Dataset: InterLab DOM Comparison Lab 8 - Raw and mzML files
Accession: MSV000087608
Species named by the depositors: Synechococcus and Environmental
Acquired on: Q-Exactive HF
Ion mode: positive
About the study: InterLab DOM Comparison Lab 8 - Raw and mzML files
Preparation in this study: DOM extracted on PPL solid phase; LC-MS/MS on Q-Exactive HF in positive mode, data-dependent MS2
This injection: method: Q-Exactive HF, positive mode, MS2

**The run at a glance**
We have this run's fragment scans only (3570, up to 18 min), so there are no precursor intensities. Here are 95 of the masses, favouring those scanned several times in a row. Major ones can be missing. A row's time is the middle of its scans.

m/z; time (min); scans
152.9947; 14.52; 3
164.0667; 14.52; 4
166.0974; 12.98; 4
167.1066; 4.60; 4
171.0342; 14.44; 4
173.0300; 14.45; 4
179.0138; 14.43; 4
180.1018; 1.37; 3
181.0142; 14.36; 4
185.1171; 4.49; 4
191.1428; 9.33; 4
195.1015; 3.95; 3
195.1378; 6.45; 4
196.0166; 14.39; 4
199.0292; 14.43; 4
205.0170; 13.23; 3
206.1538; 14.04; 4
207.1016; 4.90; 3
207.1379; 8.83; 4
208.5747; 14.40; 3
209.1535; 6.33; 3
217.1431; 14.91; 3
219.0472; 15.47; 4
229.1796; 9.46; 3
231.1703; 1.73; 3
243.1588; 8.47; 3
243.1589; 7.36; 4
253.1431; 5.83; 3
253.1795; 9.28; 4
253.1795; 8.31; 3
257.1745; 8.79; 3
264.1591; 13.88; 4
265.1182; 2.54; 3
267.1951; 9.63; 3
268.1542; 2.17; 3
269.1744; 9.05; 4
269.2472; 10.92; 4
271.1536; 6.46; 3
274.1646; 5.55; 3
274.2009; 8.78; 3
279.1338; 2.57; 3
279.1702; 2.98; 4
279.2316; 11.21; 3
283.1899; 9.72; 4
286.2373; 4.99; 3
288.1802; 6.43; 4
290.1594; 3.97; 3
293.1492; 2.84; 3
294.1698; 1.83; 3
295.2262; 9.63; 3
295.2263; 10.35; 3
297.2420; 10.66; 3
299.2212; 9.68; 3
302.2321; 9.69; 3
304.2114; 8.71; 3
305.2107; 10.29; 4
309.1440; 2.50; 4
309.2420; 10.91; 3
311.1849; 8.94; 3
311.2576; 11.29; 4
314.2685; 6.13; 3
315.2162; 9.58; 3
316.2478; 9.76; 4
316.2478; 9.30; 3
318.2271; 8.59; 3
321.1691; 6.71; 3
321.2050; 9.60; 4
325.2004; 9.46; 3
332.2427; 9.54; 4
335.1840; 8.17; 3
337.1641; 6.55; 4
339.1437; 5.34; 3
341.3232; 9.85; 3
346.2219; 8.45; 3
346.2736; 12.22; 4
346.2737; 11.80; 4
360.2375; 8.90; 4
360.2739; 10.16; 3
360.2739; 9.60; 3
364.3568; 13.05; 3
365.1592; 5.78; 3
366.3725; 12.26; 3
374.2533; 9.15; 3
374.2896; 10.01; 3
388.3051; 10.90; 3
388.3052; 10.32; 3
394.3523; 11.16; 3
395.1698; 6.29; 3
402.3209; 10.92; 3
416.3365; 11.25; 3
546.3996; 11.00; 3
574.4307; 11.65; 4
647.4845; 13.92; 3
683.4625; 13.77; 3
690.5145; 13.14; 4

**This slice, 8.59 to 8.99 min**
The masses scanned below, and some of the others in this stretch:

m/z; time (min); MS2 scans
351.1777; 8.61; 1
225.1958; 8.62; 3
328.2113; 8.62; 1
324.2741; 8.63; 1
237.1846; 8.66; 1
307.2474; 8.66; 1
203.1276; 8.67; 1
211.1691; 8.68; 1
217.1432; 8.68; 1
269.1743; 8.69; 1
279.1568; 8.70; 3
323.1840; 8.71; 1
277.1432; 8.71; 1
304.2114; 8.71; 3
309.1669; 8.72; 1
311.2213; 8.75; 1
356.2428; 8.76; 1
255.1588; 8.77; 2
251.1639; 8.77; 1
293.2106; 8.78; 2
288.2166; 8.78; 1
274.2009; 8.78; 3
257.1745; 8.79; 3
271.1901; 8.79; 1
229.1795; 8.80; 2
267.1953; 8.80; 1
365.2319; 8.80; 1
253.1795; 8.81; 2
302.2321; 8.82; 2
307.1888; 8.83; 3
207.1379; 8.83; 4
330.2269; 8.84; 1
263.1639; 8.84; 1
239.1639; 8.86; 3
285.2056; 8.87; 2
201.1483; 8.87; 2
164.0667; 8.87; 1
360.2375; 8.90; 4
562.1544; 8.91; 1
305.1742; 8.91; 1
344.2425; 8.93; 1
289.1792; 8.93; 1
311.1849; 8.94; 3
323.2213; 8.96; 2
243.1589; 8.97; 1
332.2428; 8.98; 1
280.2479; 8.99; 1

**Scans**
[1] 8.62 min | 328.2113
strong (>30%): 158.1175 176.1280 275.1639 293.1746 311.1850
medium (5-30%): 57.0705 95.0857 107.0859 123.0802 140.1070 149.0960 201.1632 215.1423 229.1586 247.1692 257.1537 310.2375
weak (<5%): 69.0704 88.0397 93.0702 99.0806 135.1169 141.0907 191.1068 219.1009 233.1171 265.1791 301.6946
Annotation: Composition C17H30NO5+; not identified further. (p = 0.98).
Peak formulas, by exact mass:
- 311.1850 = C17H27O5+
- 293.1746 = C17H25O4+
- 275.1639 = C17H23O3+
- 257.1537 = C17H21O2+
- 247.1692 = C16H23O2+
- 229.1586 = C16H21O+
- 215.1423 = C15H19O+
- 201.1632 = C15H21+
- 176.1280 = C8H18NO3+
- 158.1175 = C8H16NO2+
- 149.0960 = C10H13O+
- 141.0907 = C8H13O2+
- 123.0802 = C8H11O+
- 107.0859 = C8H11+
- 95.0857 = C7H11+
- 57.0705 = C4H9+

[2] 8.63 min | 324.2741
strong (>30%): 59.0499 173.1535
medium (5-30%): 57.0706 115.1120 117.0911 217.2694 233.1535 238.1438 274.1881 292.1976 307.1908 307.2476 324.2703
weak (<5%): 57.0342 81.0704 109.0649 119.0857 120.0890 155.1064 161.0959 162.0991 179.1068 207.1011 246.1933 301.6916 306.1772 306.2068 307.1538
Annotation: Likely formula C16H34O5 ([M+NH4]+, ion C16H38NO5+). (p = 0.93).
Peak formulas, by exact mass:
- 307.2476 = C16H35O5+
- 173.1535 = C10H21O2+
- 117.0911 = C6H13O2+
- 115.1120 = C7H15O+
- 59.0499 = C3H7O+
- 57.0706 = C4H9+

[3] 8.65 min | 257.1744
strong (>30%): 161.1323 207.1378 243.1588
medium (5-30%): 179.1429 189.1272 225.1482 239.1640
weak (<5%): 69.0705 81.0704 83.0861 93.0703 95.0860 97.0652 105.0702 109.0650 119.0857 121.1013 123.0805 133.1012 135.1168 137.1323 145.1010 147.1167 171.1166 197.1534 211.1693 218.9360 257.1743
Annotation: Composition C14H25O4+; not identified further. (p = 1.00).
Peak formulas, by exact mass:
- 257.1743 = C14H25O4+ precursor
- 243.1588 = C13H23O4+
- 239.1640 = C14H23O3+
- 225.1482 = C13H21O3+
- 207.1378 = C13H19O2+
- 189.1272 = C13H17O+
- 179.1429 = C12H19O+
- 161.1323 = C12H17+
- 123.0805 = C8H11O+
- 119.0857 = C9H11+

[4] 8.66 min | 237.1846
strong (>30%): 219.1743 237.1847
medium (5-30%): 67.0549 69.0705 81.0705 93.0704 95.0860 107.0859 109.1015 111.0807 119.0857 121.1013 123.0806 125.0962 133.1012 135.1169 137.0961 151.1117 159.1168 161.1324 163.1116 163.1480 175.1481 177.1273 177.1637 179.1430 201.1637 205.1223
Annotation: Composition C15H25O2+; not identified further. (p = 1.00).
Peak formulas, by exact mass:
- 237.1847 = C15H25O2+ precursor
- 219.1743 = C15H23O+
- 201.1637 = C15H21+
- 179.1430 = C12H19O+
- 177.1637 = C13H21+
- 177.1273 = C12H17O+
- 175.1481 = C13H19+
- 163.1480 = C12H19+
- 163.1116 = C11H15O+
- 161.1324 = C12H17+
- 159.1168 = C12H15+
- 151.1117 = C10H15O+
- 137.0961 = C9H13O+
- 135.1169 = C10H15+
- 133.1012 = C10H13+
- 125.0962 = C8H13O+
- 123.0806 = C8H11O+
- 121.1013 = C9H13+
- 119.0857 = C9H11+
- 111.0807 = C7H11O+
- 109.1015 = C8H13+
- 107.0859 = C8H11+
- 95.0860 = C7H11+
- 93.0704 = C7H9+
- 81.0705 = C6H9+
- 69.0705 = C5H9+
- 67.0549 = C5H7+

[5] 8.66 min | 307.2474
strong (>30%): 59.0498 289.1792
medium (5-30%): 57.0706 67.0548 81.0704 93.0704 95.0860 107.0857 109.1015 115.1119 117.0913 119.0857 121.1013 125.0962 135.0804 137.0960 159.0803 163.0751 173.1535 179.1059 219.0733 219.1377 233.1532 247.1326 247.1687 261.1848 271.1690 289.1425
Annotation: Comes out with scan 2, and together they fit one molecule, C16H34O5, as [M+NH4]+ there and [M+H]+ here. So this ion is probably C16H35O5+.
Peak formulas, by exact mass:
- 173.1535 = C10H21O2+
- 137.0960 = C9H13O+
- 135.0804 = C9H11O+
- 125.0962 = C8H13O+
- 121.1013 = C9H13+
- 119.0857 = C9H11+
- 117.0913 = C6H13O2+
- 115.1119 = C7H15O+
- 109.1015 = C8H13+
- 107.0857 = C8H11+
- 95.0860 = C7H11+
- 93.0704 = C7H9+
- 81.0704 = C6H9+
- 67.0548 = C5H7+
- 59.0498 = C3H7O+
- 57.0706 = C4H9+
Ranked candidates for C16H34O5 [M+H]+:
- CCCCOCC(C)OCC(C)OCC(C)OCC(C)O, p=0.07
- 3-[3-[3-(3-butoxypropoxy)propoxy]propoxy]propan-1-ol, CCCCOCCCOCCCOCCCOCCCO, p=0.04
- none of these, p=0.89

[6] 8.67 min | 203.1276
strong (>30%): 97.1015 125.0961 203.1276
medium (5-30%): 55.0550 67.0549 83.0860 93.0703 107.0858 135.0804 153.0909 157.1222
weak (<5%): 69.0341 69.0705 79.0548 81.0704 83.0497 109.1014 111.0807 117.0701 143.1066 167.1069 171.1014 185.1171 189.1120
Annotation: Composition C10H19O4+; not identified further. May be an in-source fragment. (p = 1.00).
Peak formulas, by exact mass:
- 203.1276 = C10H19O4+ precursor
- 189.1120 = C9H17O4+
- 171.1014 = C9H15O3+
- 157.1222 = C9H17O2+
- 153.0909 = C9H13O2+
- 135.0804 = C9H11O+
- 125.0961 = C8H13O+
- 107.0858 = C8H11+
- 97.1015 = C7H13+
- 93.0703 = C7H9+
- 83.0860 = C6H11+
- 69.0341 = C4H5O+
- 67.0549 = C5H7+
- 55.0550 = C4H7+

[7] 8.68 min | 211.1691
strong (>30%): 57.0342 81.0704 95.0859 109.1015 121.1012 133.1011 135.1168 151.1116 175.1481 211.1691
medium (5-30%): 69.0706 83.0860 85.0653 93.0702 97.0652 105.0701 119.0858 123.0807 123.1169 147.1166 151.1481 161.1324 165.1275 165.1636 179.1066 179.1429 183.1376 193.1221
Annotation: Composition C13H23O2+; not identified further. (p = 1.00).
Peak formulas, by exact mass:
- 211.1691 = C13H23O2+ precursor
- 183.1376 = C11H19O2+
- 179.1429 = C12H19O+
- 175.1481 = C13H19+
- 165.1636 = C12H21+
- 165.1275 = C11H17O+
- 161.1324 = C12H17+
- 151.1481 = C11H19+
- 151.1116 = C10H15O+
- 147.1166 = C11H15+
- 135.1168 = C10H15+
- 133.1011 = C10H13+
- 123.1169 = C9H15+
- 123.0807 = C8H11O+
- 121.1012 = C9H13+
- 109.1015 = C8H13+
- 105.0701 = C8H9+
- 97.0652 = C6H9O+
- 95.0859 = C7H11+
- 93.0702 = C7H9+
- 85.0653 = C5H9O+
- 83.0860 = C6H11+
- 81.0704 = C6H9+
- 69.0706 = C5H9+
- 57.0342 = C3H5O+

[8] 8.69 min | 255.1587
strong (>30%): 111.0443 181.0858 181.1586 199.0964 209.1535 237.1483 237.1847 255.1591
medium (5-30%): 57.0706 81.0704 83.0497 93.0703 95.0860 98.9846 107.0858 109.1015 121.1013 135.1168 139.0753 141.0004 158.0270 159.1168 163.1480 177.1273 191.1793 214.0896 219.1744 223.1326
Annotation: Composition C14H23O4+; not identified further. (p = 0.99).
Peak formulas, by exact mass:
- 255.1591 = C14H23O4+ precursor
- 237.1483 = C14H21O3+
- 223.1326 = C13H19O3+
- 209.1535 = C13H21O2+
- 199.0964 = C10H15O4+
- 181.1586 = C12H21O+
- 181.0858 = C10H13O3+
- 177.1273 = C12H17O+
- 163.1480 = C12H19+
- 159.1168 = C12H15+
- 139.0753 = C8H11O2+
- 135.1168 = C10H15+
- 121.1013 = C9H13+
- 111.0443 = C6H7O2+
- 109.1015 = C8H13+
- 107.0858 = C8H11+
- 95.0860 = C7H11+
- 93.0703 = C7H9+
- 83.0497 = C5H7O+
- 81.0704 = C6H9+
- 57.0706 = C4H9+

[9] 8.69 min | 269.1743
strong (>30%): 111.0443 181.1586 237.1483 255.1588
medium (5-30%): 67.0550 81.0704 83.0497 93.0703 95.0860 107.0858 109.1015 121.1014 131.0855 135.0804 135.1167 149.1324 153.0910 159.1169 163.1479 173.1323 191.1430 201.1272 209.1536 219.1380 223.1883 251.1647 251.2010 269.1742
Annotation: Composition C15H25O4+; not identified further. (p = 1.00).
Peak formulas, by exact mass:
- 269.1742 = C15H25O4+ precursor
- 255.1588 = C14H23O4+
- 251.1647 = C15H23O3+
- 237.1483 = C14H21O3+
- 219.1380 = C14H19O2+
- 209.1536 = C13H21O2+
- 201.1272 = C14H17O+
- 191.1430 = C13H19O+
- 181.1586 = C12H21O+
- 173.1323 = C13H17+
- 163.1479 = C12H19+
- 159.1169 = C12H15+
- 153.0910 = C9H13O2+
- 149.1324 = C11H17+
- 135.1167 = C10H15+
- 135.0804 = C9H11O+
- 131.0855 = C10H11+
- 121.1014 = C9H13+
- 111.0443 = C6H7O2+
- 109.1015 = C8H13+
- 107.0858 = C8H11+
- 95.0860 = C7H11+
- 93.0703 = C7H9+
- 83.0497 = C5H7O+
- 81.0704 = C6H9+
- 67.0550 = C5H7+

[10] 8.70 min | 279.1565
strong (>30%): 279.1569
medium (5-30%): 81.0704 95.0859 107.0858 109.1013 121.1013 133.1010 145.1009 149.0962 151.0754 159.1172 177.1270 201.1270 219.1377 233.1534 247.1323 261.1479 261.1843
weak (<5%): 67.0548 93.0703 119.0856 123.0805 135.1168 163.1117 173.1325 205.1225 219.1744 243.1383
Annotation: Composition C14H24NaO4+; not identified further. Another ion of the same compound would help confirm this. (p = 0.98).
Peak formulas, by exact mass:
- 279.1569 = C14H24NaO4+ precursor
- 219.1377 = C14H19O2+
- 205.1225 = C13H17O2+
- 201.1270 = C14H17O+
- 177.1270 = C12H17O+
- 173.1325 = C13H17+
- 163.1117 = C11H15O+
- 159.1172 = C12H15+
- 151.0754 = C9H11O2+
- 149.0962 = C10H13O+
- 145.1009 = C11H13+
- 135.1168 = C10H15+
- 133.1010 = C10H13+
- 123.0805 = C8H11O+
- 121.1013 = C9H13+
- 119.0856 = C9H11+
- 109.1013 = C8H13+
- 107.0858 = C8H11+
- 95.0859 = C7H11+
- 93.0703 = C7H9+
- 81.0704 = C6H9+
- 67.0548 = C5H7+

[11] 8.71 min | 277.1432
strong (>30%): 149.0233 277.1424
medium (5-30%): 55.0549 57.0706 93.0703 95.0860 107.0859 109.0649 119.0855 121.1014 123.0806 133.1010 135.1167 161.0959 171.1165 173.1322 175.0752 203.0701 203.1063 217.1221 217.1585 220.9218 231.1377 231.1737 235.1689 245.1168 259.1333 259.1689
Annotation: Composition C16H21O4+; not identified further. (p = 1.00).
Peak formulas, by exact mass:
- 277.1424 = C16H21O4+ precursor
- 259.1333 = C16H19O3+
- 245.1168 = C15H17O3+
- 231.1377 = C15H19O2+
- 217.1221 = C14H17O2+
- 203.1063 = C13H15O2+
- 203.0701 = C12H11O3+
- 175.0752 = C11H11O2+
- 173.1322 = C13H17+
- 171.1165 = C13H15+
- 161.0959 = C11H13O+
- 149.0233 = C8H5O3+
- 135.1167 = C10H15+
- 133.1010 = C10H13+
- 123.0806 = C8H11O+
- 121.1014 = C9H13+
- 119.0855 = C9H11+
- 109.0649 = C7H9O+
- 107.0859 = C8H11+
- 95.0860 = C7H11+
- 93.0703 = C7H9+
- 57.0706 = C4H9+
- 55.0549 = C4H7+

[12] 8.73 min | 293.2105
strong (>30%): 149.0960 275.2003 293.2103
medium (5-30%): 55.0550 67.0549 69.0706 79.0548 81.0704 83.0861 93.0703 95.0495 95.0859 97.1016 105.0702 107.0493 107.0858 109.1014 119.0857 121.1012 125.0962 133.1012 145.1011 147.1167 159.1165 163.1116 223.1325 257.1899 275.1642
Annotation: Composition C18H29O3+; not identified further. (p = 1.00).
Peak formulas, by exact mass:
- 293.2103 = C18H29O3+ precursor
- 275.2003 = C18H27O2+
- 257.1899 = C18H25O+
- 223.1325 = C13H19O3+
- 163.1116 = C11H15O+
- 159.1165 = C12H15+
- 149.0960 = C10H13O+
- 147.1167 = C11H15+
- 145.1011 = C11H13+
- 133.1012 = C10H13+
- 125.0962 = C8H13O+
- 121.1012 = C9H13+
- 119.0857 = C9H11+
- 109.1014 = C8H13+
- 107.0858 = C8H11+
- 107.0493 = C7H7O+
- 105.0702 = C8H9+
- 97.1016 = C7H13+
- 95.0859 = C7H11+
- 95.0495 = C6H7O+
- 93.0703 = C7H9+
- 83.0861 = C6H11+
- 81.0704 = C6H9+
- 79.0548 = C6H7+
- 69.0706 = C5H9+
- 67.0549 = C5H7+
- 55.0550 = C4H7+

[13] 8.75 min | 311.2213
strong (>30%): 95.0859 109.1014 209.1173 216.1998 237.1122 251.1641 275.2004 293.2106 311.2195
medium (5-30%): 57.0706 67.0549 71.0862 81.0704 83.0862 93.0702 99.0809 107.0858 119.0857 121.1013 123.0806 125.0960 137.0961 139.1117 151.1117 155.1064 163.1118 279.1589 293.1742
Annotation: Composition C18H31O4+; not identified further. (p = 1.00).
Peak formulas, by exact mass:
- 311.2195 = C18H31O4+ precursor
- 293.2106 = C18H29O3+
- 275.2004 = C18H27O2+
- 251.1641 = C15H23O3+
- 209.1173 = C12H17O3+
- 163.1118 = C11H15O+
- 155.1064 = C9H15O2+
- 151.1117 = C10H15O+
- 139.1117 = C9H15O+
- 137.0961 = C9H13O+
- 125.0960 = C8H13O+
- 123.0806 = C8H11O+
- 121.1013 = C9H13+
- 119.0857 = C9H11+
- 109.1014 = C8H13+
- 107.0858 = C8H11+
- 99.0809 = C6H11O+
- 95.0859 = C7H11+
- 93.0702 = C7H9+
- 83.0862 = C6H11+
- 81.0704 = C6H9+
- 71.0862 = C5H11+
- 67.0549 = C5H7+
- 57.0706 = C4H9+

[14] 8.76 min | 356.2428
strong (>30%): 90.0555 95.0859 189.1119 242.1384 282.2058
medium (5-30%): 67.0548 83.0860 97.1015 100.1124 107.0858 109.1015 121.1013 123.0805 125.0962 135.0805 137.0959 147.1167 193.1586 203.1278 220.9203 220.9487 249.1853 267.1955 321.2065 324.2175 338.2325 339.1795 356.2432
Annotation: Likely formula C19H33NO5 ([M+H]+, ion C19H34NO5+). (p = 0.89). Likely class: Carboxylic acids and derivatives.
Peak formulas, by exact mass:
- 356.2432 = C19H34NO5+ precursor
- 338.2325 = C19H32NO4+
- 324.2175 = C18H30NO4+
- 321.2065 = C19H29O4+
- 282.2058 = C16H28NO3+
- 267.1955 = C16H27O3+
- 249.1853 = C16H25O2+
- 242.1384 = C12H20NO4+
- 203.1278 = C10H19O4+
- 193.1586 = C13H21O+
- 189.1119 = C9H17O4+
- 147.1167 = C11H15+
- 137.0959 = C9H13O+
- 135.0805 = C9H11O+
- 125.0962 = C8H13O+
- 123.0805 = C8H11O+
- 121.1013 = C9H13+
- 109.1015 = C8H13+
- 107.0858 = C8H11+
- 100.1124 = C6H14N+
- 97.1015 = C7H13+
- 95.0859 = C7H11+
- 90.0555 = C3H8NO2+
- 83.0860 = C6H11+
- 67.0548 = C5H7+

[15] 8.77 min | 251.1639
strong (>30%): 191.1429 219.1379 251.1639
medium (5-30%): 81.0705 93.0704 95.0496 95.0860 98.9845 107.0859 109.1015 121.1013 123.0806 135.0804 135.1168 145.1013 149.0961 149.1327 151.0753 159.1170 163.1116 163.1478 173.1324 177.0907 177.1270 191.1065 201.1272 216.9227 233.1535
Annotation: Composition C15H23O3+; not identified further. (p = 1.00).
Peak formulas, by exact mass:
- 251.1639 = C15H23O3+ precursor
- 233.1535 = C15H21O2+
- 219.1379 = C14H19O2+
- 201.1272 = C14H17O+
- 191.1429 = C13H19O+
- 191.1065 = C12H15O2+
- 177.1270 = C12H17O+
- 177.0907 = C11H13O2+
- 173.1324 = C13H17+
- 163.1478 = C12H19+
- 163.1116 = C11H15O+
- 159.1170 = C12H15+
- 151.0753 = C9H11O2+
- 149.1327 = C11H17+
- 149.0961 = C10H13O+
- 145.1013 = C11H13+
- 135.1168 = C10H15+
- 135.0804 = C9H11O+
- 123.0806 = C8H11O+
- 121.1013 = C9H13+
- 109.1015 = C8H13+
- 107.0859 = C8H11+
- 95.0860 = C7H11+
- 95.0496 = C6H7O+
- 93.0704 = C7H9+
- 81.0705 = C6H9+

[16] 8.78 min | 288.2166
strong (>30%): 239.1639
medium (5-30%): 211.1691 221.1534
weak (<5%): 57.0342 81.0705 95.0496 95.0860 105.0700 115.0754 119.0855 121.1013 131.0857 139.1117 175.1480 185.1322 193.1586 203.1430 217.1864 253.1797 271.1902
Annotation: Composition C15H30NO4+; not identified further. (p = 1.00).
Peak formulas, by exact mass:
- 253.1797 = C15H25O3+
- 239.1639 = C14H23O3+
- 221.1534 = C14H21O2+
- 211.1691 = C13H23O2+

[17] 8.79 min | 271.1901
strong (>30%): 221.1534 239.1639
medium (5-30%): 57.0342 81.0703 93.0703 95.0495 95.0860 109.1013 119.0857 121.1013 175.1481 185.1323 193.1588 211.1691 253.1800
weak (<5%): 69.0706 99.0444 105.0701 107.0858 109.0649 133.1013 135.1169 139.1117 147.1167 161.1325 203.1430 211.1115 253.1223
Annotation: Likely formula C15H26O4 ([M+H]+, ion C15H27O4+). (p = 0.99).
Peak formulas, by exact mass:
- 253.1800 = C15H25O3+
- 239.1639 = C14H23O3+
- 221.1534 = C14H21O2+
- 211.1691 = C13H23O2+
- 203.1430 = C14H19O+
- 193.1588 = C13H21O+
- 185.1323 = C14H17+
- 175.1481 = C13H19+
- 161.1325 = C12H17+
- 139.1117 = C9H15O+
- 133.1013 = C10H13+
- 121.1013 = C9H13+
- 119.0857 = C9H11+
- 109.1013 = C8H13+
- 107.0858 = C8H11+
- 95.0860 = C7H11+
- 95.0495 = C6H7O+
- 93.0703 = C7H9+
- 81.0703 = C6H9+
- 69.0706 = C5H9+
- 57.0342 = C3H5O+

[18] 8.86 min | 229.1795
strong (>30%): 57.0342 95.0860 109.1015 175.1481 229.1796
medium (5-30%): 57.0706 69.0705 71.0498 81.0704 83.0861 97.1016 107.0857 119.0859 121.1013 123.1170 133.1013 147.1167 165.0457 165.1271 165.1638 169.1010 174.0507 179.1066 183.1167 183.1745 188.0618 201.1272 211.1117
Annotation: Likely formula C13H24O3 ([M+H]+, ion C13H25O3+). (p = 0.81).
Peak formulas, by exact mass:
- 229.1796 = C13H25O3+ precursor
- 183.1745 = C12H23O+
- 175.1481 = C13H19+
- 165.1638 = C12H21+
- 165.1271 = C11H17O+
- 147.1167 = C11H15+
- 133.1013 = C10H13+
- 123.1170 = C9H15+
- 121.1013 = C9H13+
- 119.0859 = C9H11+
- 109.1015 = C8H13+
- 107.0857 = C8H11+
- 97.1016 = C7H13+
- 95.0860 = C7H11+
- 83.0861 = C6H11+
- 81.0704 = C6H9+
- 71.0498 = C4H7O+
- 69.0705 = C5H9+
- 57.0706 = C4H9+
- 57.0342 = C3H5O+
Ranked candidates for C13H24O3 [M+H]+:
- 12-keto tridecanoic acid, CC(=O)CCCCCCCCCCC(=O)O, p=0.15
- none of these, p=0.85

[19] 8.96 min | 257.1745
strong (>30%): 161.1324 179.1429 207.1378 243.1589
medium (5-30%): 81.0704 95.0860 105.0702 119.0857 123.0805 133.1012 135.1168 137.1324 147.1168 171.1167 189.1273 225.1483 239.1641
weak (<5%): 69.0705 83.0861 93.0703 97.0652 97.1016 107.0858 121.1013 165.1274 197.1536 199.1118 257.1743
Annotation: Composition C14H25O4+; not identified further. (p = 1.00).
Peak formulas, by exact mass:
- 257.1743 = C14H25O4+ precursor
- 243.1589 = C13H23O4+
- 239.1641 = C14H23O3+
- 225.1483 = C13H21O3+
- 207.1378 = C13H19O2+
- 189.1273 = C13H17O+
- 179.1429 = C12H19O+
- 171.1167 = C13H15+
- 161.1324 = C12H17+
- 147.1168 = C11H15+
- 137.1324 = C10H17+
- 135.1168 = C10H15+
- 133.1012 = C10H13+
- 123.0805 = C8H11O+
- 121.1013 = C9H13+
- 119.0857 = C9H11+
- 105.0702 = C8H9+
- 95.0860 = C7H11+
- 83.0861 = C6H11+
- 81.0704 = C6H9+

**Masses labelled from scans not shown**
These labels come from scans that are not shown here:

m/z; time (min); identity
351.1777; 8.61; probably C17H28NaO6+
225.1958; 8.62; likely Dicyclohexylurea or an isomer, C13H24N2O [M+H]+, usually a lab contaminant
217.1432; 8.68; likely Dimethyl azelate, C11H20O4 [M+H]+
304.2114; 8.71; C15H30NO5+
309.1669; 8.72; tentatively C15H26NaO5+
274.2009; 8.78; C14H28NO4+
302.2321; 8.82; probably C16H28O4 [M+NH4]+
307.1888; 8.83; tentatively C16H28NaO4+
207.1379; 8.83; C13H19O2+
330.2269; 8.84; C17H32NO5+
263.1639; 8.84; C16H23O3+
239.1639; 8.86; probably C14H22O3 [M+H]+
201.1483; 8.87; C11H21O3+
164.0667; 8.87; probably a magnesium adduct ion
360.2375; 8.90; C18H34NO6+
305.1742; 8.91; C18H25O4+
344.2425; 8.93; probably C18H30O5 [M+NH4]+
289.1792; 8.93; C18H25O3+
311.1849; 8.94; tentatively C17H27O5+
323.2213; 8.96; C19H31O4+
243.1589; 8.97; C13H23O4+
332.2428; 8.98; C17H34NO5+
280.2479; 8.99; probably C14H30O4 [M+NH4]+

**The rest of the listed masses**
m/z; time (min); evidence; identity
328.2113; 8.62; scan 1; C17H30NO5+
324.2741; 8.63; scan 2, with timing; probably [M+NH4]+ of the molecule that gives 307.2474 (C16H34O5)
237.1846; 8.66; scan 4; C15H25O2+
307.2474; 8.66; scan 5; probably C16H34O5 [M+H]+
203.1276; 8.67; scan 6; C10H19O4+
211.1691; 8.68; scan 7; C13H23O2+
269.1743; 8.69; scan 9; C15H25O4+
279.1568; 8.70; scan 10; probably C14H24NaO4+
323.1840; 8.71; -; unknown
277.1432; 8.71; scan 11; C16H21O4+
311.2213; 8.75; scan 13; C18H31O4+
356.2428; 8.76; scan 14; probably C19H33NO5 [M+H]+
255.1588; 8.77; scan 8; C14H23O4+
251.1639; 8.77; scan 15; C15H23O3+
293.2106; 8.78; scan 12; C18H29O3+
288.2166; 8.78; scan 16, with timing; probably [M+NH4]+ of the molecule that gives 271.1901 (C15H26O4)
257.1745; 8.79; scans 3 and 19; C14H25O4+
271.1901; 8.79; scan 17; probably C15H26O4 [M+H]+
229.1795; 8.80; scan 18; probably C13H24O3 [M+H]+
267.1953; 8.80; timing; probably [M+H-H2O]+ of the molecule that gives 302.2321 (C16H28O4)
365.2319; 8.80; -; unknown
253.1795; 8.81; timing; probably [M+H-H2O]+ of the molecule that gives 271.1901 (C15H26O4)
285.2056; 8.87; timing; probably [M+H]+ of the molecule that gives 302.2321 (C16H28O4)
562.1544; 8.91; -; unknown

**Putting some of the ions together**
- At 8.66 min, 2 masses probably come from one molecule, C16H34O5: 307.2474 [M+H]+ and 324.2741 [M+NH4]+.
- At 8.79 min, 3 masses probably come from one molecule, C15H26O4: 271.1901 [M+H]+, 288.2166 [M+NH4]+ and 253.1795 [M+H-H2O]+.
- At 8.82 min, 3 masses probably come from one molecule, C16H28O4: 302.2321 [M+NH4]+, 285.2056 [M+H]+ and 267.1953 [M+H-H2O]+.